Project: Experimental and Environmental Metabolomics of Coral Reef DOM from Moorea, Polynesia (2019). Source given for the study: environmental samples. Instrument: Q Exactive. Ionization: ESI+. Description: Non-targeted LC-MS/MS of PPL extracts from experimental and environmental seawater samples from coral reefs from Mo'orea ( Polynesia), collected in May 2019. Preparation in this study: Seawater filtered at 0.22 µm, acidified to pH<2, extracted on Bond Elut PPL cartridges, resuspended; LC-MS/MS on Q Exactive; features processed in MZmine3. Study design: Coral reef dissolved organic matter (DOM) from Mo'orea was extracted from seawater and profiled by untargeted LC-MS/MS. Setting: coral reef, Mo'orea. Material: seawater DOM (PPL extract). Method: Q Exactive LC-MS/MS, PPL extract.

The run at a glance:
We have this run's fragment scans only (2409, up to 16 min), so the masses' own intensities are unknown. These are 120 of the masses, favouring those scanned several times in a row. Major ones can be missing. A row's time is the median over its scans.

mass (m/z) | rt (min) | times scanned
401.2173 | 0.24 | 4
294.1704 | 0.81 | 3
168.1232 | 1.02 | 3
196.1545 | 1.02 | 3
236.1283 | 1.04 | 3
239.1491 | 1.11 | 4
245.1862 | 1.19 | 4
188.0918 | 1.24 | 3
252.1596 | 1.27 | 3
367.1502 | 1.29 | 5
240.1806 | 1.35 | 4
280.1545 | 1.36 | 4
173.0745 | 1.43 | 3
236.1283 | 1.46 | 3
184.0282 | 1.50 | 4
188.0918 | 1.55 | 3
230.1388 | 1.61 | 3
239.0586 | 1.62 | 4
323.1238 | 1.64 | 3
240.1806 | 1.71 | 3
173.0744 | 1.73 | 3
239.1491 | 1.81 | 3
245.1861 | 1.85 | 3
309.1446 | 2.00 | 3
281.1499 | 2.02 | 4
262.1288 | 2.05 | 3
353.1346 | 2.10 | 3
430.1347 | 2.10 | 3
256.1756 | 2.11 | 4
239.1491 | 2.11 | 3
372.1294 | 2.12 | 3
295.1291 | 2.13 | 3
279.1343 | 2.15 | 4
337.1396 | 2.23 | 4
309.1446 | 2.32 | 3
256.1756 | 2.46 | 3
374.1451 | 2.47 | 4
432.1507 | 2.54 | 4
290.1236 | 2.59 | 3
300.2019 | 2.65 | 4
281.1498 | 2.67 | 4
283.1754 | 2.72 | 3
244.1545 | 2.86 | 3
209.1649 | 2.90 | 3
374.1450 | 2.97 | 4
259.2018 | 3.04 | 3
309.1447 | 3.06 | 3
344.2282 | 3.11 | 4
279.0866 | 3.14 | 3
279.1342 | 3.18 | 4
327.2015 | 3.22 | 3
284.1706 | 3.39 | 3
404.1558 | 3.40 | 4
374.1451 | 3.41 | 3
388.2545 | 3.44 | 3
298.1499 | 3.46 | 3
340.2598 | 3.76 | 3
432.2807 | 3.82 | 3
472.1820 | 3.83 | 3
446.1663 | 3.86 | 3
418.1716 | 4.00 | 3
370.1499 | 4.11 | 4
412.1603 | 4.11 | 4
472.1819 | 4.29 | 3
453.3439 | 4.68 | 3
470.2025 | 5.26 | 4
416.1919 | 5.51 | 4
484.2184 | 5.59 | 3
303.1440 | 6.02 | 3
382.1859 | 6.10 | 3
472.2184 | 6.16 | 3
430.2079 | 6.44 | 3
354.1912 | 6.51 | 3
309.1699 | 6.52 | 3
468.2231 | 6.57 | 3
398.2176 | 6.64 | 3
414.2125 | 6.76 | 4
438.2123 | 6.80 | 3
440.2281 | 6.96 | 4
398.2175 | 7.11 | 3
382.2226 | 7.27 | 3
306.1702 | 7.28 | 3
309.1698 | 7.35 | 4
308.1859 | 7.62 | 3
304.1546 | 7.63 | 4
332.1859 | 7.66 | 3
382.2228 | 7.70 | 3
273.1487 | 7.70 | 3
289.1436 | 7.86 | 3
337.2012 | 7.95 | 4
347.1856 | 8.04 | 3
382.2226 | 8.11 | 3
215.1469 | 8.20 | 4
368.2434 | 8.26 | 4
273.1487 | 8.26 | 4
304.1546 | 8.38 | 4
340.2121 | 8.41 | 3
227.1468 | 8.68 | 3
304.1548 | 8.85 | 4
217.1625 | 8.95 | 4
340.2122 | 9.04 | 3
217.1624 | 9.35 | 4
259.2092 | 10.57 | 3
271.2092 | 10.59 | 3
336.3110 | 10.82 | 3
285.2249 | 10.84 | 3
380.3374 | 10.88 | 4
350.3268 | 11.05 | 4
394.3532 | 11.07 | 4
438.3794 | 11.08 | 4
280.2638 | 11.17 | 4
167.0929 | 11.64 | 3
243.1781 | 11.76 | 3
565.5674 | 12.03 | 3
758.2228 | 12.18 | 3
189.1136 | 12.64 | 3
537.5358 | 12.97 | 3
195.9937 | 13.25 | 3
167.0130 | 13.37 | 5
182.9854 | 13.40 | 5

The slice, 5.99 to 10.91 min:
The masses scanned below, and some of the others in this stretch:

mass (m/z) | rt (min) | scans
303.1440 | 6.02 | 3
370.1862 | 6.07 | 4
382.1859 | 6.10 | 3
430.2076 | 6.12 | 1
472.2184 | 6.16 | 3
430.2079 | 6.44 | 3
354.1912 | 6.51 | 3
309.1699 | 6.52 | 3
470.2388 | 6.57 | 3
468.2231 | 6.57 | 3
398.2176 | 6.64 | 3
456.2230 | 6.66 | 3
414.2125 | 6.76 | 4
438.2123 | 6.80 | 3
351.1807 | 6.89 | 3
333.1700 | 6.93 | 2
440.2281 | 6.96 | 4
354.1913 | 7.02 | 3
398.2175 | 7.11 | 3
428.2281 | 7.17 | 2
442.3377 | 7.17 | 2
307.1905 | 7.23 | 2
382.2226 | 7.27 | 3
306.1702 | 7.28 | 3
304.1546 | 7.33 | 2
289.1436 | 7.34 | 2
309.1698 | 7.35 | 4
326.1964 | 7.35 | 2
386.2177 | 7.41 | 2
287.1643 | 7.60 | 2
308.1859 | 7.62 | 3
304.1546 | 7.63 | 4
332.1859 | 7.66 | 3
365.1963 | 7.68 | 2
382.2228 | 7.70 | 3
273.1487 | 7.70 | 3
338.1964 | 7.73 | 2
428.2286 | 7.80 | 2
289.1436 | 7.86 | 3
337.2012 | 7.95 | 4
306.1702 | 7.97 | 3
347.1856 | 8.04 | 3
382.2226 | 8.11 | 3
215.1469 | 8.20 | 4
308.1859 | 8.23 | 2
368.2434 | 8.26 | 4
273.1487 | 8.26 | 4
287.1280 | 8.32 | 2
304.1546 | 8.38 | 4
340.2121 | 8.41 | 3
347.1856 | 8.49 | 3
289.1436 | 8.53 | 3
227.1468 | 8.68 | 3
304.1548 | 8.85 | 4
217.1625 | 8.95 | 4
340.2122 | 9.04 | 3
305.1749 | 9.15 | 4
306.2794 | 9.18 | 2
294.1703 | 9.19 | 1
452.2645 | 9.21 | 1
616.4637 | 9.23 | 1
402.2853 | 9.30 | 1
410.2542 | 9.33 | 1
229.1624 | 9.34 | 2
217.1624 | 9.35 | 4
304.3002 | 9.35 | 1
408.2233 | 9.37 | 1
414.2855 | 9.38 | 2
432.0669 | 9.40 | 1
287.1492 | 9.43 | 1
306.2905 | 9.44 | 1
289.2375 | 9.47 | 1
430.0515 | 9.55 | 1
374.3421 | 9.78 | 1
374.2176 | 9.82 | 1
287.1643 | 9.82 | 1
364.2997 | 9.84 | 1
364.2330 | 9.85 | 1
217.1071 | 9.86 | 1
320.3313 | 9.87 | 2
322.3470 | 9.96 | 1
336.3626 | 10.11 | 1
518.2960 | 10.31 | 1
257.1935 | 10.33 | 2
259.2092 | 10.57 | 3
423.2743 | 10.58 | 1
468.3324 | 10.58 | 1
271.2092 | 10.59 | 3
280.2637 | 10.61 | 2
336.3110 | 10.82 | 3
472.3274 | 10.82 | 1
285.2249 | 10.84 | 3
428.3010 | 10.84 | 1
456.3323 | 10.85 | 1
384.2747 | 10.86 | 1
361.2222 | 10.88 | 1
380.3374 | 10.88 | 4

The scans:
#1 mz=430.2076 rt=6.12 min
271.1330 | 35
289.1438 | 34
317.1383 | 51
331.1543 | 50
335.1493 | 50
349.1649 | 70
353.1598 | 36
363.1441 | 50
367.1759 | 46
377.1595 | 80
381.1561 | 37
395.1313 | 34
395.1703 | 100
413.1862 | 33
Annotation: C20H32NO9+; most likely C20H28O9 as [M+NH4]+. No structure assigned. Confidence 0.97.
Assigned peaks: 395.1703: C20H27O8+ loss of H2O + NH3; 377.1595: C20H25O7+ loss of 2 H2O + NH3; 367.1759: C19H27O7+ loss of CH5NO2; 363.1441: C19H23O7+; 353.1598: C18H25O7+ loss of C2H7NO2; 349.1649: C19H25O6+; 335.1493: C18H23O6+; 331.1543: C19H23O5+; 317.1383: C18H21O5+; 289.1438: C17H21O4+; 271.1330: C17H19O3+

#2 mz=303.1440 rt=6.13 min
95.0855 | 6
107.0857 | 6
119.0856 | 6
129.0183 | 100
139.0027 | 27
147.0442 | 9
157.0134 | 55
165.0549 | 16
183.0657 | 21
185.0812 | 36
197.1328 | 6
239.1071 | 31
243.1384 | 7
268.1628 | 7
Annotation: The ion is C14H23O7+. Confidence 0.99. Likely class: Carboxylic acids and derivatives.
Assigned peaks: 185.0812: C9H13O4+; 183.0657: C9H11O4+; 165.0549: C9H9O3+; 157.0134: C6H5O5+; 147.0442: C9H7O2+; 129.0183: C5H5O4+; 119.0856: C9H11+; 107.0857: C8H11+; 95.0855: C7H11+

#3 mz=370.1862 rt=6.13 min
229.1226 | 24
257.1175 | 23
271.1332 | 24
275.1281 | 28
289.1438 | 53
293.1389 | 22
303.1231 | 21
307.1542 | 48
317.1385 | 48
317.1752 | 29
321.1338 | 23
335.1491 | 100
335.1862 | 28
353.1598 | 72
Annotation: C18H28NO7+; most likely C18H24O7 as [M+NH4]+. No structure assigned. Confidence 0.99.
Assigned peaks: 353.1598: C18H25O7+ loss of NH3; 335.1491: C18H23O6+ loss of H2O + NH3; 321.1338: C17H21O6+; 317.1385: C18H21O5+ loss of 2 H2O + NH3; 307.1542: C17H23O5+ loss of CH5NO2; 303.1231: C17H19O5+; 293.1389: C16H21O5+ loss of C2H7NO2; 289.1438: C17H21O4+; 275.1281: C16H19O4+; 271.1332: C17H19O3+; 257.1175: C16H17O3+; 229.1226: C15H17O2+

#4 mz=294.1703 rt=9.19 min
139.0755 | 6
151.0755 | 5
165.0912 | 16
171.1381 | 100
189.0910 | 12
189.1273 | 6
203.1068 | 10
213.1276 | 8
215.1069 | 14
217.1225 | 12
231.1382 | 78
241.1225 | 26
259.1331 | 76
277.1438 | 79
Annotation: C16H24NO4+; most likely C16H20O4 as [M+NH4]+. No structure assigned. Confidence 0.97.
Assigned peaks: 277.1438: C16H21O4+ loss of NH3; 259.1331: C16H19O3+ loss of H2O + NH3; 241.1225: C16H17O2+ loss of 2 H2O + NH3; 231.1382: C15H19O2+ loss of CH5NO2; 217.1225: C14H17O2+ loss of C2H7NO2; 215.1069: C14H15O2+; 213.1276: C15H17O+; 203.1068: C13H15O2+ loss of C3H9NO2; 189.1273: C13H17O+; 189.0910: C12H13O2+; 171.1381: C10H19O2+; 165.0912: C10H13O2+; 151.0755: C9H11O2+; 139.0755: C8H11O2+
Chance of each structure for C16H20O4 [M+NH4]+: CC1=C(C)C(=O)C(CCC2(C)CCC(=O)O2)=C(C)C1=O 0.24; CC(=CCC1=C(C)C(=O)C(C)=C(C)C1=O)CCC(=O)O 0.16; none of these 0.60

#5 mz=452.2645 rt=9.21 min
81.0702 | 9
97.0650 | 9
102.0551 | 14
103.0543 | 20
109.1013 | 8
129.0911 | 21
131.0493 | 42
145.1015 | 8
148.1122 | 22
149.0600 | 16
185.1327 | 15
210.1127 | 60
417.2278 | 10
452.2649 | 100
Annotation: Tentative composition C24H38NO7+. Confidence 0.82.
Assigned peaks: 452.2649: C24H38NO7+ precursor; 417.2278: C24H33O6+ loss of H2O + NH3; 210.1127: C11H16NO3+; 185.1327: C14H17+; 149.0600: C9H9O2+; 148.1122: C10H14N+; 145.1015: C11H13+; 131.0493: C9H7O+; 129.0911: C7H13O2+; 109.1013: C8H13+; 103.0543: C8H7+; 102.0551: C4H8NO2+; 97.0650: C6H9O+; 81.0702: C6H9+

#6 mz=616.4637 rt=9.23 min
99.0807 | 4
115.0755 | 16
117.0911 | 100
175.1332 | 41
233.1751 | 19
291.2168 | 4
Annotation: [M+NH4]+ of C30H62O11: PPG (10), CC(O)COC(C)COC(C)COC(C)COC(C)COC(C)COC(C)COC(C)COC(C)COC(C)CO, or an isomer much like it. Confidence 0.94. Likely class: Organooxygen compounds.
Assigned peaks: 291.2168: C15H31O5+; 233.1751: C12H25O4+; 175.1332: C9H19O3+; 117.0911: C6H13O2+; 115.0755: C6H11O2+; 99.0807: C6H11O+
Chance of each structure for C30H62O11 [M+NH4]+: PPG (10), CC(O)COC(C)COC(C)COC(C)COC(C)COC(C)COC(C)COC(C)COC(C)COC(C)CO 0.48; CC(O)COC(C)COC(C)COC(C)COC(C)COCC(C)OCC(C)OCC(C)OCC(C)OCC(C)O 0.10; none of these 0.42

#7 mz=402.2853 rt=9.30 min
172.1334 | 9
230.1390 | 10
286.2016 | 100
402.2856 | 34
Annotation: Tentative composition C21H40NO6+. Confidence 0.79.
Assigned peaks: 402.2856: C21H40NO6+ precursor; 286.2016: C15H28NO4+; 230.1390: C11H20NO4+; 172.1334: C9H18NO2+

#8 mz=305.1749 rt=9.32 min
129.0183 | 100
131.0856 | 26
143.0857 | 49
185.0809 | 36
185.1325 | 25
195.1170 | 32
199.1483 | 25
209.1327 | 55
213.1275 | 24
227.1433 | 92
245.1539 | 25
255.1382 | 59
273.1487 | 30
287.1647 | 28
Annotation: The ion is C18H25O4+. A better scan would help confirm this. Confidence 0.98.
Assigned peaks: 287.1647: C18H23O3+ loss of H2O; 273.1487: C17H21O3+ loss of CH4O; 255.1382: C17H19O2+; 245.1539: C16H21O2+ loss of C2H4O2; 227.1433: C16H19O+ loss of C2H6O3; 213.1275: C15H17O+ loss of C3H8O3; 209.1327: C16H17+; 199.1483: C15H19+; 195.1170: C15H15+; 185.1325: C14H17+; 185.0809: C9H13O4+; 143.0857: C11H11+; 131.0856: C10H11+; 129.0183: C5H5O4+

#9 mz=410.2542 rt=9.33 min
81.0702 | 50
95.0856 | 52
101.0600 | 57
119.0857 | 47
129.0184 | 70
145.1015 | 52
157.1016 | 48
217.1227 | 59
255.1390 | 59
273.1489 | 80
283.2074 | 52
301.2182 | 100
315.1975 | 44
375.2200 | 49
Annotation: C22H36NO6+; most likely C22H32O6 as [M+NH4]+. No structure assigned. Confidence 0.93.
Assigned peaks: 217.1227: C14H17O2+; 157.1016: C12H13+; 145.1015: C11H13+; 129.0184: C5H5O4+; 119.0857: C9H11+; 101.0600: C5H9O2+; 95.0856: C7H11+; 81.0702: C6H9+

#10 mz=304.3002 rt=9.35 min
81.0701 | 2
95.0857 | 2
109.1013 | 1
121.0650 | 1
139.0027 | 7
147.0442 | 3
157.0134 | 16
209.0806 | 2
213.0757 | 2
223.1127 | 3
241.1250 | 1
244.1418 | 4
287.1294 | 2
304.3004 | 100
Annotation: Low-mass fragments fit 109.1013 C8H13+, 95.0857 C7H11+, 81.0701 C6H9+.

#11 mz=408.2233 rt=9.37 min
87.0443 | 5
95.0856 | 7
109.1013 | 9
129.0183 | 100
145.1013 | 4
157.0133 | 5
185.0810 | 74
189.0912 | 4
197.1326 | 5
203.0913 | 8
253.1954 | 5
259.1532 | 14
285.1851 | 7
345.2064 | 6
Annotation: [M+NH4]+ of C18H30O9; a weak lead is CCCCOC(=O)CC(O)(CC(=O)OCC(=O)OCC)C(=O)OCCCC or something close to it. Confidence 0.50.
Assigned peaks: 203.0913: C9H15O5+; 197.1326: C15H17+; 189.0912: C12H13O2+; 185.0810: C9H13O4+; 157.0133: C6H5O5+; 145.1013: C11H13+; 129.0183: C5H5O4+; 109.1013: C8H13+; 95.0856: C7H11+; 87.0443: C4H7O2+

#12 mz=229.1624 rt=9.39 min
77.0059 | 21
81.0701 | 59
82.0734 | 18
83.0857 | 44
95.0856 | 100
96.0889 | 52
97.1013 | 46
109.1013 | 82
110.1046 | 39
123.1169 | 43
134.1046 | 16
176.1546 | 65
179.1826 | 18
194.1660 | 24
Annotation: Low-mass fragments fit 123.1169 C9H15+, 109.1013 C8H13+, 97.1013 C7H13+, 95.0856 C7H11+, 83.0857 C6H11+, 81.0701 C6H9+.

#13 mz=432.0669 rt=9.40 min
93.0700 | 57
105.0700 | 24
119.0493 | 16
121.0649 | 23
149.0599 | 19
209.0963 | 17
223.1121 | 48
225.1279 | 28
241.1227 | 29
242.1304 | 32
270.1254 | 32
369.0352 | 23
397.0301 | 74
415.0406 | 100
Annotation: Tentative composition C18H19BrN5O3+. Confidence 0.65.
Assigned peaks: 415.0406: C18H16BrN4O3+ loss of NH3; 397.0301: C18H14BrN4O2+ loss of H2O + NH3; 369.0352: C17H14BrN4O+ loss of CH5NO2; 209.0963: C15H13O+; 149.0599: C9H9O2+; 121.0649: C8H9O+; 119.0493: C8H7O+; 105.0700: C8H9+; 93.0700: C7H9+

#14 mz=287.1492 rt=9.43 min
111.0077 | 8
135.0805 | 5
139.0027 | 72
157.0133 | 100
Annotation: C14H23O6+; most likely C14H22O6 as [M+H]+. No structure assigned. Confidence 0.73. Likely class: Carboxylic acids and derivatives.
Assigned peaks: 157.0133: C6H5O5+; 135.0805: C9H11O+; 111.0077: C5H3O3+

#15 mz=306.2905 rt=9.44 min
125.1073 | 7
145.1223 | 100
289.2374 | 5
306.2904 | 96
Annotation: Tentative composition C19H36N3+.

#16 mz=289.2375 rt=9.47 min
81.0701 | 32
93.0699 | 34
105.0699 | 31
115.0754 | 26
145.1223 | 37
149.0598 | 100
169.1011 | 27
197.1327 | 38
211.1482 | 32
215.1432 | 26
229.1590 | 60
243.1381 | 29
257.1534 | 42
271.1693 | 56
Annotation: Tentative composition C16H33O4+.

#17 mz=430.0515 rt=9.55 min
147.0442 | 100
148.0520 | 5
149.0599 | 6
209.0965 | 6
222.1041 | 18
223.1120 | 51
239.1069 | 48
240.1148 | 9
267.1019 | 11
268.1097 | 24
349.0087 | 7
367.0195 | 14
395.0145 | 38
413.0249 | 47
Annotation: Mass differences fit NH3 to 413.0249, H2O + NH3 to 395.0145. Formula candidates: C21H17ClNO5S+, score 0.13.

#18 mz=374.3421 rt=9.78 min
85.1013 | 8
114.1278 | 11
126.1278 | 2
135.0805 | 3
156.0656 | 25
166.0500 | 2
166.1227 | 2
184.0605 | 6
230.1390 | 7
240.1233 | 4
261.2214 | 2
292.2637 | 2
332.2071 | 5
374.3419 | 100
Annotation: C25H44NO+; most likely C25H43NO as [M+H]+. No structure assigned.

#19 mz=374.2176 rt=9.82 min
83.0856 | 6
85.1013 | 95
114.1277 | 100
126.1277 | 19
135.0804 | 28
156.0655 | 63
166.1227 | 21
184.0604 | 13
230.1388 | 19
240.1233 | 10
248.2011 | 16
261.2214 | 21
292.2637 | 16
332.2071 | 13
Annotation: C18H32NO7+; most likely C18H31NO7 as [M+H]+. No structure assigned. Confidence 0.76.
Assigned peaks: 332.2071: C16H30NO6+ loss of C2H2O; 248.2011: C16H26NO+; 240.1233: C12H18NO4+; 230.1388: C11H20NO4+; 184.0604: C8H10NO4+; 166.1227: C10H16NO+; 156.0655: C7H10NO3+; 135.0804: C9H11O+; 126.1277: C8H16N+; 114.1277: C7H16N+; 85.1013: C6H13+; 83.0856: C6H11+

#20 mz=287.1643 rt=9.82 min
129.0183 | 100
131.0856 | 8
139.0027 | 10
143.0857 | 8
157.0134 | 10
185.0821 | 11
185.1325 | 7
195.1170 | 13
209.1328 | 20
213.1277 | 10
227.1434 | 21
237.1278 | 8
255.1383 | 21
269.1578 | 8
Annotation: The ion is C18H23O3+. A better scan would help confirm this. Much of the strong signal is not assigned to this ion.

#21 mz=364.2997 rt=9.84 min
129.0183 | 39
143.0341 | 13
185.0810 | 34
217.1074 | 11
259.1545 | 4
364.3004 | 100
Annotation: Low-mass fragments fit 143.0341 C6H7O4+, 129.0183 C5H5O4+.

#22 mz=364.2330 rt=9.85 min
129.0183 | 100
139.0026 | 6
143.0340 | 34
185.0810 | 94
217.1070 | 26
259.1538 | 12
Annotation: [M+NH4]+ of C17H30O7; a weak lead is CCCCOC(=O)CC(O)(CC(=O)OCCC)C(=O)OCCCC or something close to it. Confidence 0.51.
Assigned peaks: 259.1538: C13H23O5+; 217.1070: C10H17O5+; 185.0810: C9H13O4+; 143.0340: C6H7O4+; 129.0183: C5H5O4+
Chance of each structure for C17H30O7 [M+NH4]+: CCCCOC(=O)CC(O)(CC(=O)OCCC)C(=O)OCCCC 0.41; CCCCOC(=O)CC(O)(CC(=O)OCCCC)C(=O)OCCC (in silico) 0.04; CCCCOC(=O)CC(CC(=O)OC)(OCCCC)C(=O)OCC 0.04; none of these 0.51

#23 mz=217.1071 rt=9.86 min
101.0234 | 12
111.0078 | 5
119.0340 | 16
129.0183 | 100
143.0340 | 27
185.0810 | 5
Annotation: Tentative composition C10H17O5+. Confidence 0.84. Likely class: Keto acids and derivatives.
Assigned peaks: 185.0810: C9H13O4+ loss of CH4O; 143.0340: C6H7O4+ loss of C4H10O; 129.0183: C5H5O4+ loss of C5H12O; 119.0340: C4H7O4+ loss of C6H10O; 111.0078: C5H3O3+; 101.0234: C4H5O3+

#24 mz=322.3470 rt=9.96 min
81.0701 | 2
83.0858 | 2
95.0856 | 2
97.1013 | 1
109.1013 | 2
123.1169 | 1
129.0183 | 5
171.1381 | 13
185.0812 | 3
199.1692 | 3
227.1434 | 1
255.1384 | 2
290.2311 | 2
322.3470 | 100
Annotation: Tentative composition C22H44N+. Another ion of the same compound would help confirm this.

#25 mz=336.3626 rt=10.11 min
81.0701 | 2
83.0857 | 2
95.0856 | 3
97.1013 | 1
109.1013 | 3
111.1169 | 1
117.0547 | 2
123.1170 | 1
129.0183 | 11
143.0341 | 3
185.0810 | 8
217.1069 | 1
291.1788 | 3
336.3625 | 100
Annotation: Low-mass fragments fit 129.0183 C5H5O4+, 123.1170 C9H15+, 117.0547 C5H9O3+, 111.1169 C8H15+, 109.1013 C8H13+, 97.1013 C7H13+, 95.0856 C7H11+, 83.0857 C6H11+, 81.0701 C6H9+.

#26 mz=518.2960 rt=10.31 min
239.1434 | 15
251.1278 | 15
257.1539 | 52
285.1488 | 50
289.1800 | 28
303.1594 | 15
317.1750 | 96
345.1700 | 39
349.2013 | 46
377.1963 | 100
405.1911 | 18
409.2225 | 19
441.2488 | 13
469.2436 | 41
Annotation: The ion is C25H44NO10+. A better scan would help confirm this. Much of the strong signal is not assigned to this ion.

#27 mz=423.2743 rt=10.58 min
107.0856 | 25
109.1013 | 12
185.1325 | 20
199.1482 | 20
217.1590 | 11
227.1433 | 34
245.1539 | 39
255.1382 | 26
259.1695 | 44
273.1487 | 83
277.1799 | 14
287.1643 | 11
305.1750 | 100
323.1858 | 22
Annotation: C24H39O6+; most likely C24H38O6 as [M+H]+. No structure assigned. Confidence 0.86.
Assigned peaks: 323.1858: C18H27O5+; 305.1750: C18H25O4+; 277.1799: C17H25O3+; 259.1695: C17H23O2+; 245.1539: C16H21O2+; 227.1433: C16H19O+; 217.1590: C15H21O+; 199.1482: C15H19+; 185.1325: C14H17+; 109.1013: C8H13+; 107.0856: C8H11+

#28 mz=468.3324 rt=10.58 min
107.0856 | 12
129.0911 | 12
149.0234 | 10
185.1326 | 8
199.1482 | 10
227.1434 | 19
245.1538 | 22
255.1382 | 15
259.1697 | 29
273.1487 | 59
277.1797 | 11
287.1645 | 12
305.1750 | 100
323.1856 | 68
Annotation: The ion is C26H46NO6+. A better scan would help confirm this.

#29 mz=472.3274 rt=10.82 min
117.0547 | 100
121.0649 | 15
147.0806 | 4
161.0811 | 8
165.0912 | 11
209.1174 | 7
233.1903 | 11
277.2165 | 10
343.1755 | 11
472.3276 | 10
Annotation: C25H46NO7+; most likely C25H42O7 as [M+NH4]+. No structure assigned. Confidence 0.99. Likely class: Benzene and substituted derivatives.
Assigned peaks: 472.3276: C25H46NO7+ precursor; 343.1755: C17H27O7+; 277.2165: C18H29O2+; 233.1903: C16H25O+; 209.1174: C12H17O3+; 165.0912: C10H13O2+; 161.0811: C7H13O4+; 147.0806: C10H11O+; 121.0649: C8H9O+; 117.0547: C5H9O3+
Chance of each structure for C25H42O7 [M+NH4]+: COC(=O)COCCOCCOCCOCCOc1ccc(C(C)(C)CC(C)(C)C)cc1 (in silico) 0.21; CCCCCCCCc1ccc(OCCOCCOCCOCCOCC(=O)OC)cc1 0.04; none of these 0.75

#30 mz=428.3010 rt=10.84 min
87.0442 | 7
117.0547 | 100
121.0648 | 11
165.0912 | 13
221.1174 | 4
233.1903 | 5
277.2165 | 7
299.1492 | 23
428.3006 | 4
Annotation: The ion is C23H42NO6+. Confidence 1.00. Likely class: Benzene and substituted derivatives.
Assigned peaks: 428.3006: C23H42NO6+ precursor; 299.1492: C15H23O6+; 277.2165: C18H29O2+; 233.1903: C16H25O+; 221.1174: C13H17O3+; 165.0912: C10H13O2+; 121.0648: C8H9O+; 117.0547: C5H9O3+; 87.0442: C4H7O2+

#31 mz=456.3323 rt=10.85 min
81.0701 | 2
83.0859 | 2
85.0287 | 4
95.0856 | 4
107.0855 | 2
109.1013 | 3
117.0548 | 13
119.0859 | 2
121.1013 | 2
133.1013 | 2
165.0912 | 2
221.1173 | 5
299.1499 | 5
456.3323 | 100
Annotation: Tentative composition C25H46NO6+. Confidence 0.72.
Assigned peaks: 456.3323: C25H46NO6+ precursor; 299.1499: C15H23O6+; 221.1173: C13H17O3+; 165.0912: C10H13O2+; 133.1013: C10H13+; 121.1013: C9H13+; 119.0859: C9H11+; 117.0548: C5H9O3+; 109.1013: C8H13+; 107.0855: C8H11+; 95.0856: C7H11+; 85.0287: C4H5O2+; 83.0859: C6H11+; 81.0701: C6H9+

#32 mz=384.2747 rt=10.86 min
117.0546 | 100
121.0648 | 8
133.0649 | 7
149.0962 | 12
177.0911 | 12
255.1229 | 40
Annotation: The ion is C21H38NO5+. Confidence 1.00. Likely class: Benzene and substituted derivatives.
Assigned peaks: 255.1229: C13H19O5+; 177.0911: C11H13O2+; 149.0962: C10H13O+; 133.0649: C9H9O+; 121.0648: C8H9O+; 117.0546: C5H9O3+

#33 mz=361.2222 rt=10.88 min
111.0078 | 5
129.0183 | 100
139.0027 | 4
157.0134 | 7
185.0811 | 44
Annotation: Tributyl citrate, C18H32O7, [M+H]+, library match (level 2). SMILES C(CCC)OC(=O)CC(O)(CC(=O)OCCCC)C(=O)OCCCC.
Assigned peaks: 185.0811: C9H13O4+; 157.0134: C6H5O5+; 129.0183: C5H5O4+; 111.0078: C5H3O3+

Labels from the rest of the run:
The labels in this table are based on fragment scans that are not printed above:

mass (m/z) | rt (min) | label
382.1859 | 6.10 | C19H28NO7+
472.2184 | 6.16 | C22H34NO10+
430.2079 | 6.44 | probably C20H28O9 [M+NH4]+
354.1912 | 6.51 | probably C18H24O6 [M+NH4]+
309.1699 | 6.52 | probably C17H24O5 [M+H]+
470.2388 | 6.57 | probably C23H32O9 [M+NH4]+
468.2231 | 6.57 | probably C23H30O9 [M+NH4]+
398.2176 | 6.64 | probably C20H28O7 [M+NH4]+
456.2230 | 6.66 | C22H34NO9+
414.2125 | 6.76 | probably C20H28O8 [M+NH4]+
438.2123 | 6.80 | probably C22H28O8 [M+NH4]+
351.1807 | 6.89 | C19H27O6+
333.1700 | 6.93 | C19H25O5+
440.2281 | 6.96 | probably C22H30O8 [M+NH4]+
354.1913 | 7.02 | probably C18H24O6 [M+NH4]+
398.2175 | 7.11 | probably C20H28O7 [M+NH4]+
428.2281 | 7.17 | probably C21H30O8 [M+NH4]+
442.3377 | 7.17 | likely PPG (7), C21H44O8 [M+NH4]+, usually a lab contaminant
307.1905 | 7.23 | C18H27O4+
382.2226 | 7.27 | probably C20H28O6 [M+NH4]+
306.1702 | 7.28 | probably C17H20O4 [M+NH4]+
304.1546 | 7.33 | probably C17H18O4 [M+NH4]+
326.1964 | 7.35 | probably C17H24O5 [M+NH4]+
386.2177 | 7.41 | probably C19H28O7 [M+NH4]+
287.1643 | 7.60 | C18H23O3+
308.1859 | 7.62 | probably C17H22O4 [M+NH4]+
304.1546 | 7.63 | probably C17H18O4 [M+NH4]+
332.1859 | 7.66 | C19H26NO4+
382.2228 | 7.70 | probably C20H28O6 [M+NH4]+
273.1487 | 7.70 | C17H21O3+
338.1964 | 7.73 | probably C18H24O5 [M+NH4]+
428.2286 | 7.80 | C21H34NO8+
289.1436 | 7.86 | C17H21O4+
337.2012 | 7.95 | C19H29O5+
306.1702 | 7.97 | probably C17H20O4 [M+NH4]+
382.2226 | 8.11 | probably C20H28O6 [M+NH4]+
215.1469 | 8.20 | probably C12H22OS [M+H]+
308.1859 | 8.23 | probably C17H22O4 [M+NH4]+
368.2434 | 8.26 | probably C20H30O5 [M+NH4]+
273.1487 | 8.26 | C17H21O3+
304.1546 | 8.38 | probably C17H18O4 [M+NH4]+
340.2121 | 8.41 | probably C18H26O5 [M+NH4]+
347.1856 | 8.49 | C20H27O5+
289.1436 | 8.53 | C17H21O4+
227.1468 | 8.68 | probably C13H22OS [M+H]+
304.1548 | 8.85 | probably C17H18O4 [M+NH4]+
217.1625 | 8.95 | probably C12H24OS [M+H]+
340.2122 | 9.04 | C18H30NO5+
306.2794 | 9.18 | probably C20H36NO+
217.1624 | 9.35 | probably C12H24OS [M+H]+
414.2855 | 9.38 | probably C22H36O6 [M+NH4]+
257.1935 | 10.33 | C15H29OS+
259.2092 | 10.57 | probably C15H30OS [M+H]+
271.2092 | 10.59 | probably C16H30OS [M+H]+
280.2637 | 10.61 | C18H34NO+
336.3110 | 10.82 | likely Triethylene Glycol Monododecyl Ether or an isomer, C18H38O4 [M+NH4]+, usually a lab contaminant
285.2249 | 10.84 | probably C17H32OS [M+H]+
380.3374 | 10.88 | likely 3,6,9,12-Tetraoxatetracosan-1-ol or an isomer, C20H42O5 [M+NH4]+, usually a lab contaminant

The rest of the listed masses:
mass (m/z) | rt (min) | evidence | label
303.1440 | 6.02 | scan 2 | C14H23O7+
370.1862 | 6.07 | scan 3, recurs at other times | probably C18H24O7 [M+NH4]+ (perhaps background, or a peak's tail)
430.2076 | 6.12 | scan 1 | probably C20H28O9 [M+NH4]+
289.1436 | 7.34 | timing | probably [M+H]+ of the molecule that gives 306.1702 (C17H20O4)
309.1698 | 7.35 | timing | probably [M+H]+ of the molecule that gives 326.1964 (C17H24O5)
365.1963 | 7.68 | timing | probably [M+H]+ of the molecule that gives 382.2228 (C20H28O6)
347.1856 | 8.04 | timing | probably [M+H-H2O]+ of the molecule that gives 382.2226 (C20H28O6)
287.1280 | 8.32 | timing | probably [M+H]+ of the molecule that gives 304.1546 (C17H18O4)
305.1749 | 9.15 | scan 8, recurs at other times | probably C18H25O4+ (perhaps background, or a peak's tail)
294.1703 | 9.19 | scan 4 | probably C16H20O4 [M+NH4]+
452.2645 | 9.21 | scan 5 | tentatively C24H38NO7+
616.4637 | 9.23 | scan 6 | PPG (10) or an isomer, C30H62O11 [M+NH4]+, usually a lab contaminant
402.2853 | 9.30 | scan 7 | tentatively C21H40NO6+
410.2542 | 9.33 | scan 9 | probably C22H32O6 [M+NH4]+
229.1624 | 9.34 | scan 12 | unlabelled
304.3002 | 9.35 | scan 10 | unlabelled
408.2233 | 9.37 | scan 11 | tentatively CCCCOC(=O)CC(O)(CC(=O)OCC(=O)OCC)C(=O)OCCCC or an isomer, C18H30O9 [M+NH4]+
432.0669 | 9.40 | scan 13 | tentatively C18H19BrN5O3+
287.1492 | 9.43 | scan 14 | probably C14H22O6 [M+H]+
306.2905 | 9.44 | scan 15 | tentatively C19H36N3+
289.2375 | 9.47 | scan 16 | tentatively C16H33O4+
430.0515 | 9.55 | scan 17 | unlabelled
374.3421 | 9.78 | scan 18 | probably C25H43NO [M+H]+
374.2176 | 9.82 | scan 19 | probably C18H31NO7 [M+H]+
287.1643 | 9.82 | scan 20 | probably C18H23O3+ (the spectrum may be mixed)
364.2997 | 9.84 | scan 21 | unlabelled
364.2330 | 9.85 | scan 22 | tentatively CCCCOC(=O)CC(O)(CC(=O)OCCC)C(=O)OCCCC or an isomer, C17H30O7 [M+NH4]+, usually a lab contaminant
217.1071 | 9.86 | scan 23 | tentatively C10H17O5+
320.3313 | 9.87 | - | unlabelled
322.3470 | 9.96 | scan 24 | tentatively C22H44N+
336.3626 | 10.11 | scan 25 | unlabelled
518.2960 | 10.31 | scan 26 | probably C25H44NO10+ (the spectrum may be mixed)
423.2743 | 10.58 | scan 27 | probably C24H38O6 [M+H]+
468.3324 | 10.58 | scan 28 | probably C26H46NO6+
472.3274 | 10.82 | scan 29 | probably C25H42O7 [M+NH4]+, in a PEG-type series, so probably a contaminant
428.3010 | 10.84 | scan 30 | C23H42NO6+, in a PEG-type series, so probably a contaminant
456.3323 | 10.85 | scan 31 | tentatively C25H46NO6+
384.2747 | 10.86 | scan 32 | C21H38NO5+, in a PEG-type series, so probably a contaminant
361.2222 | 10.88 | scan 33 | putatively Tributyl citrate, C18H32O7 [M+H]+, usually a lab contaminant

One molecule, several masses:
- At 7.28 min, 2 masses probably come from one molecule, C17H20O4: 306.1702 [M+NH4]+ and 289.1436 [M+H]+.
- At 7.35 min, 2 masses probably come from one molecule, C17H24O5: 326.1964 [M+NH4]+ and 309.1698 [M+H]+.
- At 7.70 min, 2 masses probably come from one molecule, C20H28O6: 382.2228 [M+NH4]+ and 365.1963 [M+H]+.
- At 8.11 min, 2 masses probably come from one molecule, C20H28O6: 382.2226 [M+NH4]+ and 347.1856 [M+H-H2O]+.
- At 8.38 min, 2 masses probably come from one molecule, C17H18O4: 304.1546 [M+NH4]+ and 287.1280 [M+H]+.